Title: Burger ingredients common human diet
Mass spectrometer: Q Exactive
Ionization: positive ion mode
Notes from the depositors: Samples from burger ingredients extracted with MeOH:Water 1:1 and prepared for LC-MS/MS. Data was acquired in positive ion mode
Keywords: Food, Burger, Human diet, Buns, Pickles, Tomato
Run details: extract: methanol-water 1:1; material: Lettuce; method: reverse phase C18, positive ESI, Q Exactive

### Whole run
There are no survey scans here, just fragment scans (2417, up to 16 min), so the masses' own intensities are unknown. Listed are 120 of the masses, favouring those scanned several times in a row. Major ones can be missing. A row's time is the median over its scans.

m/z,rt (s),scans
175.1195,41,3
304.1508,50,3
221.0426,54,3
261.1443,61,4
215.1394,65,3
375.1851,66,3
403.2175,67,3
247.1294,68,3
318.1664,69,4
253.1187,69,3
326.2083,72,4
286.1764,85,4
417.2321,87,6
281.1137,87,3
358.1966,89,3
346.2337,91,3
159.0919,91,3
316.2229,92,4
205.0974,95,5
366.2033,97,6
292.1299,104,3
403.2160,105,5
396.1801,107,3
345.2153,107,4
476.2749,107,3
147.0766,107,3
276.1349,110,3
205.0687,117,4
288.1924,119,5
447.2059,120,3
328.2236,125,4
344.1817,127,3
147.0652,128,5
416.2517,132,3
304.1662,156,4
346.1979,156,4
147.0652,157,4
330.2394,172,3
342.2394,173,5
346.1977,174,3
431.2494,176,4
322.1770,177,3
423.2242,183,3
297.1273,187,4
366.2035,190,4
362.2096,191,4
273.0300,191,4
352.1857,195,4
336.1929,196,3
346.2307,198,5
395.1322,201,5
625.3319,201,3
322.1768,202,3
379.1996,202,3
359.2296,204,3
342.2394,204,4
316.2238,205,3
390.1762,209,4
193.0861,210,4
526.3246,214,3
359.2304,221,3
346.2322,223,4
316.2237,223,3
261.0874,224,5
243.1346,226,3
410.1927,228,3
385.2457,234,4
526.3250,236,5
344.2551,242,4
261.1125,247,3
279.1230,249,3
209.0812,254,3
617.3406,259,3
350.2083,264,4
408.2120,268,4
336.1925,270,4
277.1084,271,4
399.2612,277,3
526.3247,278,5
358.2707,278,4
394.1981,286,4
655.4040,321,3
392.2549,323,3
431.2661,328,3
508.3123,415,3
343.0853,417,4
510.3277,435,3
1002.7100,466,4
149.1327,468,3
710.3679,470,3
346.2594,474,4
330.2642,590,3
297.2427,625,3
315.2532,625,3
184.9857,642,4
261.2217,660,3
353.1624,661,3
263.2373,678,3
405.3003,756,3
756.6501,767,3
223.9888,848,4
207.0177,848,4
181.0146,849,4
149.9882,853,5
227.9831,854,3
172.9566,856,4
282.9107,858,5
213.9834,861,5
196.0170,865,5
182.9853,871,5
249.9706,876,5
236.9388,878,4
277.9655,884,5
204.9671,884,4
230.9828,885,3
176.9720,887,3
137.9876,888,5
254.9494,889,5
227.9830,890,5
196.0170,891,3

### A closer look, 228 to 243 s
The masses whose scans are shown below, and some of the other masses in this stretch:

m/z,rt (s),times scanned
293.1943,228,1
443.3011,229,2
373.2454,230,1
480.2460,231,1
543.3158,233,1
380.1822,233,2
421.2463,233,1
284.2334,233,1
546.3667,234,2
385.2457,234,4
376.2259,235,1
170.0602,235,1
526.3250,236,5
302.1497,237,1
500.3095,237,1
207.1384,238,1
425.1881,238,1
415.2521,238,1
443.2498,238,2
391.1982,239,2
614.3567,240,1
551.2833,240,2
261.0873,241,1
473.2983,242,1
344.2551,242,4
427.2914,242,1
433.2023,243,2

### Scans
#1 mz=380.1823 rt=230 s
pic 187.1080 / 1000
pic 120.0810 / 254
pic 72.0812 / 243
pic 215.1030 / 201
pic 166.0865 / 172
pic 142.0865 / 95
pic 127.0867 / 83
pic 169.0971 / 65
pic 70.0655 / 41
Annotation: Likely Asp-Val-Phe, CC(C)C(NC(=O)C(N)CC(=O)O)C(=O)NC(Cc1ccccc1)C(=O)O or a close isomer (C18H25N3O6, [M+H]+). Class: Polypeptides.
Assigned peaks: 70.0655: C4H8N+ | 72.0812: C4H10N+ | 120.0810: C8H10N+ | 127.0867: C6H11N2O+ | 142.0865: C7H12NO2+ | 166.0865: C9H12NO2+ | 169.0971: C8H13N2O2+ | 187.1080: C8H15N2O3+ | 215.1030: C9H15N2O4+

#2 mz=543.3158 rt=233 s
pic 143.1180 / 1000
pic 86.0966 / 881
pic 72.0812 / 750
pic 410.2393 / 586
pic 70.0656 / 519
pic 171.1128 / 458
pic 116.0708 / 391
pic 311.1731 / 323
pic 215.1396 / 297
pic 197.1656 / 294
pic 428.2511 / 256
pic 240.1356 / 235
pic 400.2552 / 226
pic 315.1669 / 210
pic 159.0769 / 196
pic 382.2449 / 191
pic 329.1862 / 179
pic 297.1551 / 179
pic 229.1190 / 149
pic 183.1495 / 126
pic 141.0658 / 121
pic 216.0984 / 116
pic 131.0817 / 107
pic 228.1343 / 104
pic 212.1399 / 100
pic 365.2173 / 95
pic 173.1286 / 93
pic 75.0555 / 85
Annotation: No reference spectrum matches. Formula: undetermined. Small ions: 173.1286 C8H17N2O2+, 171.1128 C8H15N2O2+, 159.0769 C6H11N2O3+, 143.1180 C7H15N2O+, 141.0658 C6H9N2O2+, 131.0817 C5H11N2O2+, 116.0708 C5H10NO2+, 86.0966 C5H12N+, 75.0555 C2H7N2O+, 72.0812 C4H10N+, 70.0656 C4H8N+. Commonly read as 86.0966 (leucine or isoleucine immonium), 70.0656 (proline immonium), though other structures fit.

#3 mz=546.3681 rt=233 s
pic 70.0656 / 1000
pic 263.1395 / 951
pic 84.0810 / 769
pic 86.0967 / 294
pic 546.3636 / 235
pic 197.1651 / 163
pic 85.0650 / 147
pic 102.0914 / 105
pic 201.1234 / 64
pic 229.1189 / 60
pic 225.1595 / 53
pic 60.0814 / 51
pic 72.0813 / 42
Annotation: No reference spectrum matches. Formula: undetermined. Small ions: 102.0914 C5H12NO+, 86.0967 C5H12N+, 85.0650 C5H9O+, 84.0810 C5H10N+, 70.0656 C4H8N+, 60.0814 C3H10N+. Commonly read as 86.0967 (leucine or isoleucine immonium), 84.0810 (lysine or pipecolate immonium), 70.0656 (proline immonium), though other structures fit.

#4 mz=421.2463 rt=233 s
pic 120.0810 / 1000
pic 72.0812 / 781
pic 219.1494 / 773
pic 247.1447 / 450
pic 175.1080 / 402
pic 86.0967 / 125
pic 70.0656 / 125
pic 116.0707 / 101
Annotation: Likely formula C21H32N4O5 ([M+H]+, ion C21H33N4O5+). Class: Polypeptides.
Possible structures for C21H32N4O5 [M+H]+ (probability): CC(C)C(NC(=O)C(N)Cc1ccccc1)C(=O)NC(C(=O)NCC(=O)O)C(C)C (in silico): 0.18 | none of these: 0.82
Assigned peaks: 70.0656: C4H8N+ | 72.0812: C4H10N+ | 86.0967: C5H12N+ | 116.0707: C5H10NO2+ | 120.0810: C8H10N+ | 175.1080: C7H15N2O3+ | 219.1494: C13H19N2O+ | 247.1447: C14H19N2O2+

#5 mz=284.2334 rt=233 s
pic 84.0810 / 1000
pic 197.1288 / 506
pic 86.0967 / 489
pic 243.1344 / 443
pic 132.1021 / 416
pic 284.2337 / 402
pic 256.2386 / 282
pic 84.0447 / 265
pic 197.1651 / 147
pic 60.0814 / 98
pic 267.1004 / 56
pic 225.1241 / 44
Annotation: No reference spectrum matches. Ranked ion formulas (unconfirmed): C15H30N3O2+, score 0.42. Losses from the precursor: CO to 256.2386. Small ions: 132.1021 C6H14NO2+, 86.0967 C5H12N+, 84.0810 C5H10N+, 84.0447 C4H6NO+, 60.0814 C3H10N+. Commonly read as 86.0967 (leucine or isoleucine immonium), 84.0810 (lysine or pipecolate immonium), 84.0447 (glutamate or glutamine fragment), though other structures fit.

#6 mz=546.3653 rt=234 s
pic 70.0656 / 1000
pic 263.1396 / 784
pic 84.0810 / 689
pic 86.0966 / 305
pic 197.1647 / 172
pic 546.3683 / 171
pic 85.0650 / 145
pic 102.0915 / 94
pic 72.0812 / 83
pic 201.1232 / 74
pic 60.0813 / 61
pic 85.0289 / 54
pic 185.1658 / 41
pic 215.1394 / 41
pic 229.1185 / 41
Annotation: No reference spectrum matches. Formula: undetermined. Small ions: 102.0915 C5H12NO+, 86.0966 C5H12N+, 85.0650 C5H9O+, 85.0289 C4H5O2+, 84.0810 C5H10N+, 72.0812 C4H10N+, 70.0656 C4H8N+, 60.0813 C3H10N+. Commonly read as 86.0966 (leucine or isoleucine immonium), 84.0810 (lysine or pipecolate immonium), 70.0656 (proline immonium), though other structures fit.

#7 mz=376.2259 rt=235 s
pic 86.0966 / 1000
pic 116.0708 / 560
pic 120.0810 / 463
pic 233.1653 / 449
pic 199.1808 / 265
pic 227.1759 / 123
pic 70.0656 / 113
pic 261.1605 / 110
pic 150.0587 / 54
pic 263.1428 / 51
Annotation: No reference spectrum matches. Formula: undetermined. Small ions: 120.0810 C8H10N+, 116.0708 C5H10NO2+, 86.0966 C5H12N+, 70.0656 C4H8N+. Commonly read as 120.0810 (phenylalanine immonium), 86.0966 (leucine or isoleucine immonium), though other structures fit.

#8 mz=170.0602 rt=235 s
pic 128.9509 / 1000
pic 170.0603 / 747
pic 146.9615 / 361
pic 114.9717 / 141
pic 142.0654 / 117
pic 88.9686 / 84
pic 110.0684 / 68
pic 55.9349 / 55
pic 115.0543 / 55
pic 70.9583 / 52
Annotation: The ion is C11H8NO+. Some main peaks are unassigned, so the spectrum may be mixed.

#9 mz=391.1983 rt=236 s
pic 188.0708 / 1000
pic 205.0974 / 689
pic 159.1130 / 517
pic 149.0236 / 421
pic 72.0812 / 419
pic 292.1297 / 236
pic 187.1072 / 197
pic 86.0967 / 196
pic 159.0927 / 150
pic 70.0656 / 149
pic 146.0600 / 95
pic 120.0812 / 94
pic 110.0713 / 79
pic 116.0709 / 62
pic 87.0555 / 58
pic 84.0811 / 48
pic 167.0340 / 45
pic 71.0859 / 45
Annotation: Likely formula C19H26N4O5 ([M+H]+, ion C19H27N4O5+).
Possible structures for C19H26N4O5 [M+H]+ (probability): CC(C)C(N)C(=O)NC(CO)C(=O)NC(Cc1c[nH]c2ccccc12)C(=O)O: 0.21 | CC(C)C(NC(=O)C(N)CO)C(=O)NC(Cc1c[nH]c2ccccc12)C(=O)O: 0.03 | none of these: 0.76
Assigned peaks: 70.0656: C4H8N+ | 71.0859: C5H11+ | 72.0812: C4H10N+ | 84.0811: C5H10N+ | 86.0967: C5H12N+ | 87.0555: C3H7N2O+ | 110.0713: C5H8N3+ | 116.0709: C5H10NO2+ | 120.0812: C8H10N+ | 146.0600: C9H8NO+ | 149.0236: C8H5O3+ | 159.0927: C10H11N2+ | 159.1130: C7H15N2O2+ | 167.0340: C8H7O4+ | 187.1072: C8H15N2O3+ | 188.0708: C11H10NO2+ | 205.0974: C11H13N2O2+ | 292.1297: C14H18N3O4+ loss of C5H9NO

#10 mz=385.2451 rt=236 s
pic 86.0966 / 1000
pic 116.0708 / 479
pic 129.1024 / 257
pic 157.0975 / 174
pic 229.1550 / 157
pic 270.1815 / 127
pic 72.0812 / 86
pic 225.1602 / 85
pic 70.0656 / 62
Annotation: Likely formula C18H32N4O5 ([M+H]+, ion C18H33N4O5+).
Assigned peaks: 70.0656: C4H8N+ | 72.0812: C4H10N+ | 86.0966: C5H12N+ | 116.0708: C5H10NO2+ | 129.1024: C6H13N2O+ | 157.0975: C7H13N2O2+ | 225.1602: C12H21N2O2+ | 229.1550: C11H21N2O3+ | 270.1815: C13H24N3O3+

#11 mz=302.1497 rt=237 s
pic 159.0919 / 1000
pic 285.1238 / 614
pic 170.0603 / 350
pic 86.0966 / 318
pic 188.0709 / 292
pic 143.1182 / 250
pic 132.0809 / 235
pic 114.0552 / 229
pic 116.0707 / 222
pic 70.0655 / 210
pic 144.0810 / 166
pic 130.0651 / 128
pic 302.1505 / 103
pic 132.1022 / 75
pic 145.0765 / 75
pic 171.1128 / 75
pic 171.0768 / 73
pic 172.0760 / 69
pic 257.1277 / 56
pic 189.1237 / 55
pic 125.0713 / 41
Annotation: [M+H]+ of C16H19N3O3. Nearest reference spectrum trp-pro, NC(Cc1c[nH]c2ccccc12)C(=O)N1CCCC1C(=O)O; the fit is partial, so an isomer is as likely. (Carboxylic acids and derivatives).
Assigned peaks: 132.0809: C9H10N+ | 144.0810: C10H10N+ | 159.0919: C10H11N2+ | 170.0603: C11H8NO+ | 285.1238: C16H17N2O3+ loss of NH3 | 302.1505: precursor

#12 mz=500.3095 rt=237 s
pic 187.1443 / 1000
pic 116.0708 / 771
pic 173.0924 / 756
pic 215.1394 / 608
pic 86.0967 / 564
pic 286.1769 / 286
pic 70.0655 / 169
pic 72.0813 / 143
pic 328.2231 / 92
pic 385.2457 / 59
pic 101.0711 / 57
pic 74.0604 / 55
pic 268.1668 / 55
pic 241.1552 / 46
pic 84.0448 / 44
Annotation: Ion formula probably C23H42N5O7+.
Assigned peaks: 70.0655: C4H8N+ | 72.0813: C4H10N+ | 74.0604: C3H8NO+ | 84.0448: C4H6NO+ | 86.0967: C5H12N+ | 101.0711: C4H9N2O+ | 116.0708: C5H10NO2+ | 173.0924: C7H13N2O3+ | 187.1443: C9H19N2O2+ | 215.1394: C10H19N2O3+ | 241.1552: C12H21N2O3+ | 268.1668: C13H22N3O3+ | 286.1769: C13H24N3O4+ | 328.2231: C16H30N3O4+ | 385.2457: C18H33N4O5+

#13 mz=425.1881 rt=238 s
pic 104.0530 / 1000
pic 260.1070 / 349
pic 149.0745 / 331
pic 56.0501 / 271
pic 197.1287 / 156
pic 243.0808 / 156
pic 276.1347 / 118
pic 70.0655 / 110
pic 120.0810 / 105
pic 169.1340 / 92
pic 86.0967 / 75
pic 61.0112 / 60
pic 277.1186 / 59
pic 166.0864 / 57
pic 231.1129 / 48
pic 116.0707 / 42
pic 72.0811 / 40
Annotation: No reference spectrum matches. Formula: undetermined. Small ions: 169.1340 C9H17N2O+, 120.0810 C8H10N+, 86.0967 C5H12N+, 70.0655 C4H8N+, 56.0501 C3H6N+.

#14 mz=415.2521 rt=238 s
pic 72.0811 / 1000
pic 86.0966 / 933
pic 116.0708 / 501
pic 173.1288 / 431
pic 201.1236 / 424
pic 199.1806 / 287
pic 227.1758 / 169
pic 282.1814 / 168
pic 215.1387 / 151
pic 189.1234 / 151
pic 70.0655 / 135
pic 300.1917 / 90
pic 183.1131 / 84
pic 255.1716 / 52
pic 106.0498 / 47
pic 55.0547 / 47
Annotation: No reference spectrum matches. Formula: undetermined. Small ions: 173.1288 C8H17N2O2+, 116.0708 C5H10NO2+, 86.0966 C5H12N+, 72.0811 C4H10N+, 70.0655 C4H8N+. Commonly read as 86.0966 (leucine or isoleucine immonium), though other structures fit.

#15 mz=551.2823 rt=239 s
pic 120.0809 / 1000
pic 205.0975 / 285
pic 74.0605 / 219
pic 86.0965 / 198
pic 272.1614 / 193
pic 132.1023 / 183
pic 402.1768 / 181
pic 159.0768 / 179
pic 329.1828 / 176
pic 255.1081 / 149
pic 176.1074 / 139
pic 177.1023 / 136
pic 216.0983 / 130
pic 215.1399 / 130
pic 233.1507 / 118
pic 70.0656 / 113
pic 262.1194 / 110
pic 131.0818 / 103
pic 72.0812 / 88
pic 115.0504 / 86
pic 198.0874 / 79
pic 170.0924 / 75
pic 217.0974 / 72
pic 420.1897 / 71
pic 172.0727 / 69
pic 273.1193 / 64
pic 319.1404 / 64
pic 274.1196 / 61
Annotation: Likely formula C25H38N6O8 ([M+H]+, ion C25H39N6O8+). Class: Polypeptides.
Possible structures for C25H38N6O8 [M+H]+ (probability): CC(C)CC(NC(=O)C(NC(=O)CNC(=O)CNC(=O)CNC(=O)C(N)Cc1ccccc1)C(C)O)C(=O)O (in silico): 0.15 | none of these: 0.85
Assigned peaks: 70.0656: C4H8N+ | 72.0812: C4H10N+ | 74.0605: C3H8NO+ | 86.0965: C5H12N+ | 115.0504: C4H7N2O2+ | 120.0809: C8H10N+ | 131.0818: C5H11N2O2+ | 132.1023: C6H14NO2+ | 159.0768: C6H11N2O3+ | 170.0924: C7H12N3O2+ | 172.0727: C6H10N3O3+ | 176.1074: C11H14NO+ | 177.1023: C10H13N2O+ | 198.0874: C8H12N3O3+ | 205.0975: C11H13N2O2+ | 215.1399: C10H19N2O3+ | 216.0983: C8H14N3O4+ | 217.0974: C12H13N2O2+ | 255.1081: C9H19O8+ | 262.1194: C13H16N3O3+ | 272.1614: C12H22N3O4+ | 273.1193: C10H17N4O5+ | 274.1196: C14H16N3O3+ | 329.1828: C14H25N4O5+ | 402.1768: C19H24N5O5+

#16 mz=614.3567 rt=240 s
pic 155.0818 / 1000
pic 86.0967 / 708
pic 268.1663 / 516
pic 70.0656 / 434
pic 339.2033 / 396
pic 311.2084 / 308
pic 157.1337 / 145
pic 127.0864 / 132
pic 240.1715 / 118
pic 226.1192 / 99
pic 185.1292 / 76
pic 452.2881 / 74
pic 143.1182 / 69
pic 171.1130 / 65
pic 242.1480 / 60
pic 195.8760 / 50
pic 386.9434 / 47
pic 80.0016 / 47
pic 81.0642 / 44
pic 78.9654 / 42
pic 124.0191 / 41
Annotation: Ion formula probably C32H48N5O7+.
Assigned peaks: 70.0656: C4H8N+ | 86.0967: C5H12N+ | 127.0864: C6H11N2O+ | 143.1182: C7H15N2O+ | 155.0818: C7H11N2O2+ | 157.1337: C8H17N2O+ | 171.1130: C8H15N2O2+ | 185.1292: C9H17N2O2+ | 226.1192: C10H16N3O3+ | 240.1715: C12H22N3O2+ | 268.1663: C13H22N3O3+ | 311.2084: C15H27N4O3+ | 339.2033: C16H27N4O4+ | 452.2881: C22H38N5O5+

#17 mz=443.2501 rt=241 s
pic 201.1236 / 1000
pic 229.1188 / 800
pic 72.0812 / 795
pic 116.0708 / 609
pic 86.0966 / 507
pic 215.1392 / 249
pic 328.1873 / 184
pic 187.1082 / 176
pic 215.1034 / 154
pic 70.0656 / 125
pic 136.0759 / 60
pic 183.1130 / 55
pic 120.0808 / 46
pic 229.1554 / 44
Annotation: Likely formula C20H34N4O7 ([M+H]+, ion C20H35N4O7+).
Assigned peaks: 70.0656: C4H8N+ | 72.0812: C4H10N+ | 86.0966: C5H12N+ | 116.0708: C5H10NO2+ | 120.0808: C8H10N+ | 136.0759: C8H10NO+ | 183.1130: C9H15N2O2+ | 187.1082: C8H15N2O3+ | 201.1236: C9H17N2O3+ | 215.1034: C9H15N2O4+ | 215.1392: C10H19N2O3+ | 229.1188: C10H17N2O4+ | 229.1554: C11H21N2O3+ | 328.1873: C15H26N3O5+

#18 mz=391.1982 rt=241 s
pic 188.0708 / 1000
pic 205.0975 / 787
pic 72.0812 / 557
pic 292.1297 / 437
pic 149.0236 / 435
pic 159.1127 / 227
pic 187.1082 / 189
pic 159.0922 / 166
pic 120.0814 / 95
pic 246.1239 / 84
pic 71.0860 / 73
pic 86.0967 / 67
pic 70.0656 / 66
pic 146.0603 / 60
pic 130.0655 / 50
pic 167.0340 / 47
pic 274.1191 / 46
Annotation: Likely formula C19H26N4O5 ([M+H]+, ion C19H27N4O5+).
Possible structures for C19H26N4O5 [M+H]+ (probability): CC(C)C(N)C(=O)NC(CO)C(=O)NC(Cc1c[nH]c2ccccc12)C(=O)O: 0.21 | CC(C)C(NC(=O)C(N)CO)C(=O)NC(Cc1c[nH]c2ccccc12)C(=O)O: 0.03 | none of these: 0.76
Assigned peaks: 70.0656: C4H8N+ | 71.0860: C5H11+ | 72.0812: C4H10N+ | 86.0967: C5H12N+ | 120.0814: C8H10N+ | 130.0655: C9H8N+ | 146.0603: C9H8NO+ | 149.0236: C8H5O3+ | 159.0922: C10H11N2+ | 159.1127: C7H15N2O2+ | 167.0340: C8H7O4+ | 187.1082: C8H15N2O3+ | 188.0708: C11H10NO2+ | 205.0975: C11H13N2O2+ | 246.1239: C13H16N3O2+ | 274.1191: C14H16N3O3+ | 292.1297: C14H18N3O4+ loss of C5H9NO

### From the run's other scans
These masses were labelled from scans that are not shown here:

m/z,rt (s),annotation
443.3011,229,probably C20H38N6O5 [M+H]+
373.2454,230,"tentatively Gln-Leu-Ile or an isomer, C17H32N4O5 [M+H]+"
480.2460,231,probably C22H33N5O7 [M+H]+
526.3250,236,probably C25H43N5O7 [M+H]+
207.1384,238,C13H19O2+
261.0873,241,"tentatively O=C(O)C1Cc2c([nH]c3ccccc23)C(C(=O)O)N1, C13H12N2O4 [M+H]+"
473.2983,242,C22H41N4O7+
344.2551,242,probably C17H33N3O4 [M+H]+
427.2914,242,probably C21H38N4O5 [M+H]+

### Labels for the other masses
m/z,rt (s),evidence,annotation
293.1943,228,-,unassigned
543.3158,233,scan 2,unassigned
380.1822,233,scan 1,"likely Asp-Val-Phe or an isomer, C18H25N3O6 [M+H]+"
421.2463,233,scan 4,probably C21H32N4O5 [M+H]+
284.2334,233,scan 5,unassigned
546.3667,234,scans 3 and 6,unassigned
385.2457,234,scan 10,probably C18H32N4O5 [M+H]+
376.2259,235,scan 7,unassigned
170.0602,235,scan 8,probably C11H8NO+ (the spectrum may be mixed)
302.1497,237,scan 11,"tentatively trp-pro or an isomer, C16H19N3O3 [M+H]+"
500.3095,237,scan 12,tentatively C23H42N5O7+
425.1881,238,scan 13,unassigned
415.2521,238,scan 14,unassigned
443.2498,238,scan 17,probably C20H34N4O7 [M+H]+
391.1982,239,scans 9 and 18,probably C19H26N4O5 [M+H]+
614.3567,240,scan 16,tentatively C32H48N5O7+
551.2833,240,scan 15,probably C25H38N6O8 [M+H]+
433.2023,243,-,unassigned